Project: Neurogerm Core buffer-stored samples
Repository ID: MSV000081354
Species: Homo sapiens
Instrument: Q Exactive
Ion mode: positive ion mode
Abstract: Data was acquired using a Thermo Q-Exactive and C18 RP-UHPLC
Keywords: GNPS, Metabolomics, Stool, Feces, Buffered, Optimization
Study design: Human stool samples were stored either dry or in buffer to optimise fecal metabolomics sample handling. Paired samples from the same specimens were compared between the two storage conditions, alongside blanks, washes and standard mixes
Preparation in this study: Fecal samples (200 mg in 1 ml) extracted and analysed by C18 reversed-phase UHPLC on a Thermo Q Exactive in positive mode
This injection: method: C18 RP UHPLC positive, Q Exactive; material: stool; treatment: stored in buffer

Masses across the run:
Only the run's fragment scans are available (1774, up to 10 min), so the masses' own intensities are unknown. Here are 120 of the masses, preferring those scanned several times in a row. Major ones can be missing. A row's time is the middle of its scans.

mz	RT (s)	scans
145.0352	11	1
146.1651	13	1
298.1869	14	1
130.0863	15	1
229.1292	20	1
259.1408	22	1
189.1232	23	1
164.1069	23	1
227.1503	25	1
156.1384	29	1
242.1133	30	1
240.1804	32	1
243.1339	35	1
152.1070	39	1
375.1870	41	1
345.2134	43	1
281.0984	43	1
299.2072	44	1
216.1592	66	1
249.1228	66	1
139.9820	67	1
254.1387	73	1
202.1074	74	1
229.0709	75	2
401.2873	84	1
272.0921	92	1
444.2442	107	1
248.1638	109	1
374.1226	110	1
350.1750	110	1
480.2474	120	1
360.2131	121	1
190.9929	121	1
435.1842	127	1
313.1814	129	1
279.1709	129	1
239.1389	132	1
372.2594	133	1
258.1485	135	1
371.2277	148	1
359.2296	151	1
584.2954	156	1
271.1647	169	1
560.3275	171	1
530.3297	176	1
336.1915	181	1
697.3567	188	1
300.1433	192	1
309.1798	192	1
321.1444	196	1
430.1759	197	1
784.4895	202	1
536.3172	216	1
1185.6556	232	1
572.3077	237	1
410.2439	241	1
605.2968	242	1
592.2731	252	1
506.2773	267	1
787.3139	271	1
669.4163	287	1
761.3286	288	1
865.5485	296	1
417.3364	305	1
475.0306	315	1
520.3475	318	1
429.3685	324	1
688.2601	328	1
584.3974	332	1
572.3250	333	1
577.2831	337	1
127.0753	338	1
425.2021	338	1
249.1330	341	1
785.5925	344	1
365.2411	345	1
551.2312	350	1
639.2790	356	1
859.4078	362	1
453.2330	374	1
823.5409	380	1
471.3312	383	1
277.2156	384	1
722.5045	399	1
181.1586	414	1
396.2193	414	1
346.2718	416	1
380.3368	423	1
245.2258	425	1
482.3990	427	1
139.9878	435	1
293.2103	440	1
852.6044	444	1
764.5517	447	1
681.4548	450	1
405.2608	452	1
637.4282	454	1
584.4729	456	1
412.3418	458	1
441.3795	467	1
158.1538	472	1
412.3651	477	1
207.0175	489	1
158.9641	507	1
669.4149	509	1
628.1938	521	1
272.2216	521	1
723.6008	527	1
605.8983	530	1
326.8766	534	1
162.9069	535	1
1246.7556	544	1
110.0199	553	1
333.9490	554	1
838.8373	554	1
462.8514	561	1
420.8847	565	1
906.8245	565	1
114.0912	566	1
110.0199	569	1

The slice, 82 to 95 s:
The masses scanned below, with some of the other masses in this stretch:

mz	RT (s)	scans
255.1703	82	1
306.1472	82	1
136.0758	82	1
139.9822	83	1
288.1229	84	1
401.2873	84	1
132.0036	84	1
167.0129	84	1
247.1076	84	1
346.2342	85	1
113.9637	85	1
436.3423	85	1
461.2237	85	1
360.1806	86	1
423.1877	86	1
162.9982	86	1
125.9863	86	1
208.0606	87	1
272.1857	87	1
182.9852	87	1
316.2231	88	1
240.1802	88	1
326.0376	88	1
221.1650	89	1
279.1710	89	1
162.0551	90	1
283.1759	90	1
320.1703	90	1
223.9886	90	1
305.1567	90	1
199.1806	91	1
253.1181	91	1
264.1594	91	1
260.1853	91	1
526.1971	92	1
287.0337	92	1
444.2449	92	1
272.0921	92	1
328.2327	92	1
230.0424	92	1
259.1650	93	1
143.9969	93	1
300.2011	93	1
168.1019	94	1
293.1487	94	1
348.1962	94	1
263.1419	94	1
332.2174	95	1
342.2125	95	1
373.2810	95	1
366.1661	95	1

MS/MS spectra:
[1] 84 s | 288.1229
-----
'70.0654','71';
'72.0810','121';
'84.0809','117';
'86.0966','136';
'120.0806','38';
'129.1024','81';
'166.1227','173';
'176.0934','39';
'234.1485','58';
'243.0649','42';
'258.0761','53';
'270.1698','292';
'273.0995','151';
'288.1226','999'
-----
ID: Ion formula probably C16H18NO4+. The call may need more than this one scan. Estimated probability 0.57.

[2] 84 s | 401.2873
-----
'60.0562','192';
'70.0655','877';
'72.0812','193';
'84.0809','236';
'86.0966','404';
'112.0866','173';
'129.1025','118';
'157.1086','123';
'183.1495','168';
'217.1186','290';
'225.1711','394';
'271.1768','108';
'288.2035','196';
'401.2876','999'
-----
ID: Ion C18H37N6O4+, likely [M+H]+ of C18H36N6O4; structure open. Estimated probability 0.97. Class: Polypeptides.
Chance of each structure for C18H36N6O4 [M+H]+: 0.08 Arg-Ile-Ile, CCC(C)C(NC(=O)C(NC(=O)C(N)CCCN=C(N)N)C(C)CC)C(=O)O; 0.04 Arg-Ile-Leu, CCC(C)C(NC(=O)C(N)CCCN=C(N)N)C(=O)NC(CC(C)C)C(=O)O; 0.04 Arg-Leu-Ile, CCC(C)C(NC(=O)C(CC(C)C)NC(=O)C(N)CCCN=C(N)N)C(=O)O; 0.84 not listed

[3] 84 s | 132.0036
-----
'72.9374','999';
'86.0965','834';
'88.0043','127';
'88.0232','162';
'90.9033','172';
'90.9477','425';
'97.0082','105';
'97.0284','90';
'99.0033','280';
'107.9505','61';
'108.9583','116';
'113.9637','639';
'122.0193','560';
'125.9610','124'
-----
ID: Unassigned.

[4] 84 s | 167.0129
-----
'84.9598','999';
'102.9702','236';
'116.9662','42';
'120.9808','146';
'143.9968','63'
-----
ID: Reads as inorganic or metal-containing ion. Estimated probability 0.80.

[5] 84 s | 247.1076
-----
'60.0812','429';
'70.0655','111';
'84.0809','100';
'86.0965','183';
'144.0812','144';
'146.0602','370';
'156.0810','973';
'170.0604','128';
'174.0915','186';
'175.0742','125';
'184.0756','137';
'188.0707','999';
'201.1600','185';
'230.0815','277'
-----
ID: Peaks explained: 188.0707 C11H10NO2+, 156.0810 C11H10N+. Ion C13H15N2O3+, likely [M+H]+ of C13H14N2O3; structure open. Estimated probability 0.80.

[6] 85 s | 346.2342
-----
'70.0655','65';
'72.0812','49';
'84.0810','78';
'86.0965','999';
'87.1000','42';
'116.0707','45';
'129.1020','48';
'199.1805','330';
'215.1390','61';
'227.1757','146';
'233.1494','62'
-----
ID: Fragments: 199.1805 C11H23N2O+, 86.0965 C5H12N+. Tentatively Leu-Leu-Thr, CC(C)CC(N)C(=O)NC(CC(C)C)C(=O)NC(C(=O)O)C(C)O or a related isomer (C16H31N3O5, [M+H]+). Estimated probability 0.51. Class: Polypeptides.

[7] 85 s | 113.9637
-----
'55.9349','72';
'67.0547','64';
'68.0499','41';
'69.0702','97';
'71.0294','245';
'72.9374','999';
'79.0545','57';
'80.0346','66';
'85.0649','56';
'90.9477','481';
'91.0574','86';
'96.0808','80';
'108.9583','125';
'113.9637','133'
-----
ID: Reads as iron adduct ion (FeC2H4NO+). Estimated probability 0.97.

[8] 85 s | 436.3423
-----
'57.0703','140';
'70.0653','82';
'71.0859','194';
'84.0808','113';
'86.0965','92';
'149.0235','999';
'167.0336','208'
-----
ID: Fragments: 167.0336 C8H7O4+, 149.0235 C8H5O3+. Ion C26H46NO4+, likely [M+NH4]+ of C26H42O4; structure open. Estimated probability 0.99. Class: Benzene and substituted derivatives.

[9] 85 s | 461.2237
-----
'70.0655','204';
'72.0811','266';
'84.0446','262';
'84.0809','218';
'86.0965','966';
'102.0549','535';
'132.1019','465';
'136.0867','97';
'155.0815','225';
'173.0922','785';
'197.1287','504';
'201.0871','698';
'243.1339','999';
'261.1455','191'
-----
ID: Assigned ions: 243.1339 C11H19N2O4+, 86.0965 C5H12N+. Ion C19H33N4O9+, likely [M+H]+ of C19H32N4O9; structure open. Estimated probability 0.98. Class: Polypeptides.

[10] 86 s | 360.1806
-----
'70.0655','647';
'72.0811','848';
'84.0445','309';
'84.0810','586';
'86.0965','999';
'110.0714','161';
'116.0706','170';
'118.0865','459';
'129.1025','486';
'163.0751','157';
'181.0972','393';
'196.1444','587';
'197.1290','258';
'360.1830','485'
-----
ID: Small ions: 129.1025 C6H13N2O+, 86.0965 C5H12N+, 84.0810 C5H10N+, 72.0811 C4H10N+, 70.0655 C4H8N+. Possible markers: 86.0965 (leucine or isoleucine immonium), 84.0810 (lysine or pipecolate immonium), 70.0655 (proline immonium).

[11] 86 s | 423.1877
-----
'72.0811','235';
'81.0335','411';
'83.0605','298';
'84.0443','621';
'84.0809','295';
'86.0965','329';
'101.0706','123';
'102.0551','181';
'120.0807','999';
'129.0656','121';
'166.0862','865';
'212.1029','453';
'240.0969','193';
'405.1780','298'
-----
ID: Assigned ions: 166.0862 C9H12NO2+, 120.0807 C8H10N+. Ion C19H27N4O7+, likely [M+H]+ of C19H26N4O7; structure open. Estimated probability 0.98.
Chance of each structure for C19H26N4O7 [M+H]+: 0.27 Gln-Glu-Phe, NC(=O)CCC(N)C(=O)NC(CCC(=O)O)C(=O)NC(Cc1ccccc1)C(=O)O; 0.10 Glu-Gln-Phe, NC(=O)CCC(NC(=O)C(N)CCC(=O)O)C(=O)NC(Cc1ccccc1)C(=O)O; 0.63 not listed

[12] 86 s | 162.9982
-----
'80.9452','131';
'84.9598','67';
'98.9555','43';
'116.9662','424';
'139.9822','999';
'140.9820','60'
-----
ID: Reads as inorganic or metal-containing ion. Estimated probability 0.80.

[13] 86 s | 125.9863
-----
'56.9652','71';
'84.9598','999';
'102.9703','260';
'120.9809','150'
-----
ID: Reads as calcium adduct ion (CaC3H4NO2+). Estimated probability 0.65.

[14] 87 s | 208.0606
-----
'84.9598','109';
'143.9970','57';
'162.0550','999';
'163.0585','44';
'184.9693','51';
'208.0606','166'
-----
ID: Ion C10H10NO4+, likely [M+H]+ of C10H9NO4; structure open. Estimated probability 0.91.

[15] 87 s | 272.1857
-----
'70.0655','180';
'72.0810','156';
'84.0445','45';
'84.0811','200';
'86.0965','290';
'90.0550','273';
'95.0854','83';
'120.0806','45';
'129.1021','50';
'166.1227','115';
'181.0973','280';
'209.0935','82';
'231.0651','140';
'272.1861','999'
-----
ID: Small ions: 90.0550 C3H8NO2+, 86.0965 C5H12N+, 84.0811 C5H10N+, 72.0810 C4H10N+, 70.0655 C4H8N+. Possible markers: 86.0965 (leucine or isoleucine immonium), 84.0811 (lysine or pipecolate immonium), 70.0655 (proline immonium).

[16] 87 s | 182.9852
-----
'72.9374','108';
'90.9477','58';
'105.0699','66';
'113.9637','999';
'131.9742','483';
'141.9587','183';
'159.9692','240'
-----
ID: Reads as inorganic or metal-containing ion. Estimated probability 0.80.

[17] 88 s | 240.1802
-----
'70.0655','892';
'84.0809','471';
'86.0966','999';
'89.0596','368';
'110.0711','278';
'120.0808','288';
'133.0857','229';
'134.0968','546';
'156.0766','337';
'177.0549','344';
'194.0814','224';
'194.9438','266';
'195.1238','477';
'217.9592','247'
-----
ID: Ion formula probably C10H26NO5+. The call may need more than this one scan.

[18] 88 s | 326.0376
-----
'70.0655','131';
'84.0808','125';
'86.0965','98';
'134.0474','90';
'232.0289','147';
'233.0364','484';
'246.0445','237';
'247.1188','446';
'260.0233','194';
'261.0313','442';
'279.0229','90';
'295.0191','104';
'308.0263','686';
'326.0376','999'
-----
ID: Fragments: 308.0263 C11H10N5O2S2+, 246.0445 C10H8N5OS+. [M+H]+ of C11H11N5O3S2, probably Urothion, CSc1c(C(O)CO)sc2nc3nc(N)[nH]c(=O)c3nc12. Estimated probability 0.75. Class: Pteridines and derivatives.
Chance of each structure for C11H11N5O3S2 [M+H]+: 0.75 Urothion, CSc1c(C(O)CO)sc2nc3nc(N)[nH]c(=O)c3nc12; 0.25 not listed

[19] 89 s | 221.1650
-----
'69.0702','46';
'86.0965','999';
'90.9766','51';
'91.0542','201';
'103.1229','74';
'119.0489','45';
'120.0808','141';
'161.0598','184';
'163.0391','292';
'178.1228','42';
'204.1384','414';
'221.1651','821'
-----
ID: Fragments: 204.1384 C13H18NO+, 91.0542 C7H7+, 86.0965 C5H12N+. Ion C13H21N2O+, likely [M+H]+ of C13H20N2O; structure open. Estimated probability 0.97. Class: Benzene and substituted derivatives.
Chance of each structure for C13H20N2O [M+H]+: 0.23 N-(5-aminopentyl)-2-phenylacetamide, NCCCCCNC(=O)Cc1ccccc1 (in silico); 0.77 not listed

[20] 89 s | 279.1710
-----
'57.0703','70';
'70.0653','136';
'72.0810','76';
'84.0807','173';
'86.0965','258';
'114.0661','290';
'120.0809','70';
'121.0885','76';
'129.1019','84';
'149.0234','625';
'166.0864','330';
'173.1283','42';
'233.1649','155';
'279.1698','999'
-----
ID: Fragments: 166.0864 C9H12NO2+, 149.0234 C8H5O3+, 86.0965 C5H12N+, 84.0807 C5H10N+. Ion formula probably C15H23N2O3+. Estimated probability 0.82.

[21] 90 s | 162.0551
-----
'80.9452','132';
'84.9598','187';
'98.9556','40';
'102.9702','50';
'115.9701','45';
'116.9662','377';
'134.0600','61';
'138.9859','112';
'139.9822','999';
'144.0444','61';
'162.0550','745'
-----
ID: The ion is C9H8NO2+. Possibly formed in the source. Some main peaks are unassigned, so the spectrum may be mixed.

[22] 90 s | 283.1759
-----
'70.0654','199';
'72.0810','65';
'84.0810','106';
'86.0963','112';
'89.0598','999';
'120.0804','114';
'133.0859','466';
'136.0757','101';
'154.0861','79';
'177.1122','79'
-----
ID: Candidate ion formulas, none certain: C13H23N4O3+ 0.75. If right, neutral C13H22N4O3, [M+H]+. If C13H23N4O3+: assigned product ions: 154.0861 C8H12NO2+, 136.0757 C8H10NO+, 120.0804 C8H10N+, 86.0963 C5H12N+, 84.0810 C5H10N+, 70.0654 C4H8N+.

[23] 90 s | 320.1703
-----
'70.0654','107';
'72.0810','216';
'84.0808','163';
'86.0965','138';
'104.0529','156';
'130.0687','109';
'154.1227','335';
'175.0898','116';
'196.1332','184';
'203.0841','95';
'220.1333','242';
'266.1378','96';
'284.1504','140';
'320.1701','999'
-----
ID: Peaks explained: 284.1504 C14H22NO5+, 220.1333 C13H18NO2+, 196.1332 C11H18NO2+, 154.1227 C9H16NO+, 84.0808 C5H10N+, 72.0810 C4H10N+. Ion C14H26NO7+, likely [M+H]+ of C14H25NO7; structure open. Estimated probability 0.96.
Chance of each structure for C14H25NO7 [M+H]+: 0.06 O=C(O)CC1(CNCC(O)C(O)C(O)C(=O)O)CCCCC1 (in silico); 0.05 O=C(O)CC1(CNC(=O)C(O)C(O)C(O)CO)CCCCC1 (in silico); 0.89 not listed

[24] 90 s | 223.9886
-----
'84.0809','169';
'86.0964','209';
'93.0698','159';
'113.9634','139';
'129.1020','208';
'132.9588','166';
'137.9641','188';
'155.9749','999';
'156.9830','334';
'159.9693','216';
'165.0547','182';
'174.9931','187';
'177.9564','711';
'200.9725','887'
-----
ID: Reads as inorganic or metal-containing ion. Estimated probability 0.80.

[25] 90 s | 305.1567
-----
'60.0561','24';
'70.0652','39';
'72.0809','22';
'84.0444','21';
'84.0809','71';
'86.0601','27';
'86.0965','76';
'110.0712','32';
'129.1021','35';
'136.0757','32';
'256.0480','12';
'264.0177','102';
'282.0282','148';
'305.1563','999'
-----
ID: Small ions: 136.0757 C8H10NO+, 129.1021 C6H13N2O+, 86.0965 C5H12N+, 84.0809 C5H10N+, 70.0652 C4H8N+. Possible markers: 136.0757 (tyrosine immonium), 86.0965 (leucine or isoleucine immonium), 84.0809 (lysine or pipecolate immonium).

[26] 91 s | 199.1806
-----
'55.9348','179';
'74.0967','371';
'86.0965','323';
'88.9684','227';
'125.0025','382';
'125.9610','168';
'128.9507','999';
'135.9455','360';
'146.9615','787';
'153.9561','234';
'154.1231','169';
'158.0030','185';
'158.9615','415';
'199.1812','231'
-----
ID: Ion formula probably C11H23N2O+. A better scan would help confirm this. Some main peaks are unassigned, so the spectrum may be mixed.

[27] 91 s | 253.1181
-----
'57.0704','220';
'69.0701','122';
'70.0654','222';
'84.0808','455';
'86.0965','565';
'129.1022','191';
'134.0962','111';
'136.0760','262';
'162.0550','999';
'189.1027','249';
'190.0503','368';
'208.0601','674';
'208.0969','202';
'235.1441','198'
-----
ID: Ion formula probably C12H17N2O4+. A better scan would help confirm this. Estimated probability 0.78.

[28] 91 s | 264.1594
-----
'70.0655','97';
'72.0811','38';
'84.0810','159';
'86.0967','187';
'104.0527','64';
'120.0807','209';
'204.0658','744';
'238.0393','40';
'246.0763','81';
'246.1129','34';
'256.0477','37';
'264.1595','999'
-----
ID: Fragment formulas: 120.0807 C8H10N+, 86.0967 C5H12N+, 84.0810 C5H10N+, 72.0811 C4H10N+, 70.0655 C4H8N+. Ion formula probably C15H22NO3+.

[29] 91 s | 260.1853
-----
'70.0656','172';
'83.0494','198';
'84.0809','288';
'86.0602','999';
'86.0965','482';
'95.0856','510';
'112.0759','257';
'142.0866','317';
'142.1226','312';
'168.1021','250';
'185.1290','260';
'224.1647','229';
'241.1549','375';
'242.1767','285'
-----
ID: Fragments: 95.0856 C7H11+, 86.0965 C5H12N+, 86.0602 C4H8NO+. The ion is C13H26NO4+. Estimated probability 0.98.

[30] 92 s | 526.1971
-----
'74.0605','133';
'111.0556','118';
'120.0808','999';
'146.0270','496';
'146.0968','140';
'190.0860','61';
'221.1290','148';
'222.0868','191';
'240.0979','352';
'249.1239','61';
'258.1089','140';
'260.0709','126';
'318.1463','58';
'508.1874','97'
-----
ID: Small ions: 146.0968 C10H12N+, 120.0808 C8H10N+, 111.0556 C5H7N2O+, 74.0605 C3H8NO+. Possible markers: 120.0808 (phenylalanine immonium).

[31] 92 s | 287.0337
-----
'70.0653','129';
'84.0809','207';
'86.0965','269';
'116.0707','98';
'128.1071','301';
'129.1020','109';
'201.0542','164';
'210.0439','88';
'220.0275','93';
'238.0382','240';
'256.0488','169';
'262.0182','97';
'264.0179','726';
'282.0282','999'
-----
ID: Small ions: 86.0965 C5H12N+, 84.0809 C5H10N+, 70.0653 C4H8N+. Possible markers: 86.0965 (leucine or isoleucine immonium), 84.0809 (lysine or pipecolate immonium).

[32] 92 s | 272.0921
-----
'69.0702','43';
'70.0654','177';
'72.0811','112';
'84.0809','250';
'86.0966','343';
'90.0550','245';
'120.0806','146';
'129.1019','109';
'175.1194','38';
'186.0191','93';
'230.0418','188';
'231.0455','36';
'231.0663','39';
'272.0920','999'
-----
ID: Candidate ion formulas, none certain: C15H14NO4+ 0.77. If right, neutral C15H13NO4, [M+H]+. Small ions: 120.0806 C8H10N+, 90.0550 C3H8NO2+, 86.0966 C5H12N+, 84.0809 C5H10N+, 70.0654 C4H8N+. Possible markers: 120.0806 (phenylalanine immonium), 86.0966 (leucine or isoleucine immonium), 84.0809 (lysine or pipecolate immonium).

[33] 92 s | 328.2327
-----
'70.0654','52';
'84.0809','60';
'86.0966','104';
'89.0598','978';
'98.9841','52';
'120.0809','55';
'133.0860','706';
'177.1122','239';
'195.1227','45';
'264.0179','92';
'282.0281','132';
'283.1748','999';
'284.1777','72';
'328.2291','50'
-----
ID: Fragments: 283.1748 C12H27O7+, 177.1122 C8H17O4+, 133.0860 C6H13O3+, 89.0598 C4H9O2+. [M+NH4]+ of C14H30O7; best candidate, uncertain: CCOCCOCCOCCOCCOCCOCCO. Estimated probability 0.61.
Chance of each structure for C14H30O7 [M+NH4]+: 0.61 CCOCCOCCOCCOCCOCCOCCO; 0.39 not listed

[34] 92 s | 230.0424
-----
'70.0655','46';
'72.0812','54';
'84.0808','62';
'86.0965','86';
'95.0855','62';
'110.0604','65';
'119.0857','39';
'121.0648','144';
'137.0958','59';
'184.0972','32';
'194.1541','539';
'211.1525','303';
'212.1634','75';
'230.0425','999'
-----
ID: Small ions: 121.0648 C8H9O+, 110.0604 C6H8NO+, 72.0812 C4H10N+, 70.0655 C4H8N+.

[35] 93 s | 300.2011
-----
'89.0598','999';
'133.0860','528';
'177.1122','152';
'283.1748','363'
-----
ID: Peaks explained: 283.1748 C12H27O7+, 133.0860 C6H13O3+, 89.0598 C4H9O2+. Hexaethylene glycol, OCCOCCOCCOCCOCCOCCO; C12H26O7, [M+NH4]+. No standard was run. Estimated probability 0.94.
Chance of each structure for C12H26O7 [M+NH4]+: 0.94 Hexaethylene glycol, OCCOCCOCCOCCOCCOCCO; 0.06 not listed

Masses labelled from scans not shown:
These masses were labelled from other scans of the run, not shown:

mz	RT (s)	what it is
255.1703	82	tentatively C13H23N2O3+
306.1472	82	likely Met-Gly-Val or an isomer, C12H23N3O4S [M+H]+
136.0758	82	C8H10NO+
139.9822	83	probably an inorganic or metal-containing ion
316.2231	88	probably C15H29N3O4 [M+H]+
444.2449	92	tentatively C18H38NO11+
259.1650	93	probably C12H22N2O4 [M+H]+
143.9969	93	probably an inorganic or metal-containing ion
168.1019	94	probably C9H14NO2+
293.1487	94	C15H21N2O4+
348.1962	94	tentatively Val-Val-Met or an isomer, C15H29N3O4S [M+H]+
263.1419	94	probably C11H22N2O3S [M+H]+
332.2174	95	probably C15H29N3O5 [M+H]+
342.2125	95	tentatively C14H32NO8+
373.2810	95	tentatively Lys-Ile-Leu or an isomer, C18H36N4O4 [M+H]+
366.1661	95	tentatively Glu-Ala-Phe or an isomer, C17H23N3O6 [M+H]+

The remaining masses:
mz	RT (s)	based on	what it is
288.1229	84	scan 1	tentatively C16H18NO4+
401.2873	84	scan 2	probably C18H36N6O4 [M+H]+
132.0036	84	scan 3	no label
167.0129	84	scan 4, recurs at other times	probably an inorganic or metal-containing ion (perhaps background, or a peak's tail)
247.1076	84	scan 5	probably C13H14N2O3 [M+H]+
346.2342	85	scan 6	tentatively Leu-Leu-Thr or an isomer, C16H31N3O5 [M+H]+
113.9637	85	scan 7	probably an iron adduct ion
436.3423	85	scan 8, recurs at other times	probably C26H42O4 [M+NH4]+ (perhaps background, or a peak's tail)
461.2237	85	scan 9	probably C19H32N4O9 [M+H]+
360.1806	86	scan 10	no label
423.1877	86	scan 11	probably C19H26N4O7 [M+H]+
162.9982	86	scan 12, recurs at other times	probably an inorganic or metal-containing ion (perhaps background, or a peak's tail)
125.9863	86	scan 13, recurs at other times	probably a calcium adduct ion (perhaps background, or a peak's tail)
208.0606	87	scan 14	probably C10H9NO4 [M+H]+
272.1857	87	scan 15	no label
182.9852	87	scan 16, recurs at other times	probably an inorganic or metal-containing ion (perhaps background, or a peak's tail)
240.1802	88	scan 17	tentatively C10H26NO5+
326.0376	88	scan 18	likely Urothion, C11H11N5O3S2 [M+H]+
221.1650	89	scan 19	probably C13H20N2O [M+H]+
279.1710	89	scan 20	tentatively C15H23N2O3+
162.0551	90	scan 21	probably C9H8NO2+ (the spectrum may be mixed)
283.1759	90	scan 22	no label
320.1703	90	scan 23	probably C14H25NO7 [M+H]+
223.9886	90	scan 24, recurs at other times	probably an inorganic or metal-containing ion (perhaps background, or a peak's tail)
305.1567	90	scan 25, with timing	probably [M+Na]+ of the molecule that gives 300.2011 (Hexaethylene glycol), usually a lab contaminant
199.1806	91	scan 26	tentatively C11H23N2O+ (the spectrum may be mixed)
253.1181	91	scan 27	tentatively C12H17N2O4+
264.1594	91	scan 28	tentatively C15H22NO3+
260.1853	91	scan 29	C13H26NO4+
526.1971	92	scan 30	no label
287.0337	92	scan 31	no label
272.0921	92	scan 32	no label
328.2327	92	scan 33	tentatively CCOCCOCCOCCOCCOCCOCCO, C14H30O7 [M+NH4]+, usually a lab contaminant
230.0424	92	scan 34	no label
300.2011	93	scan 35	Hexaethylene glycol, C12H26O7 [M+NH4]+, usually a lab contaminant

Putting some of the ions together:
- At 93 s, 2 masses probably come from one molecule, Hexaethylene glycol (C12H26O7), usually a lab contaminant: 300.2011 [M+NH4]+ and 305.1567 [M+Na]+.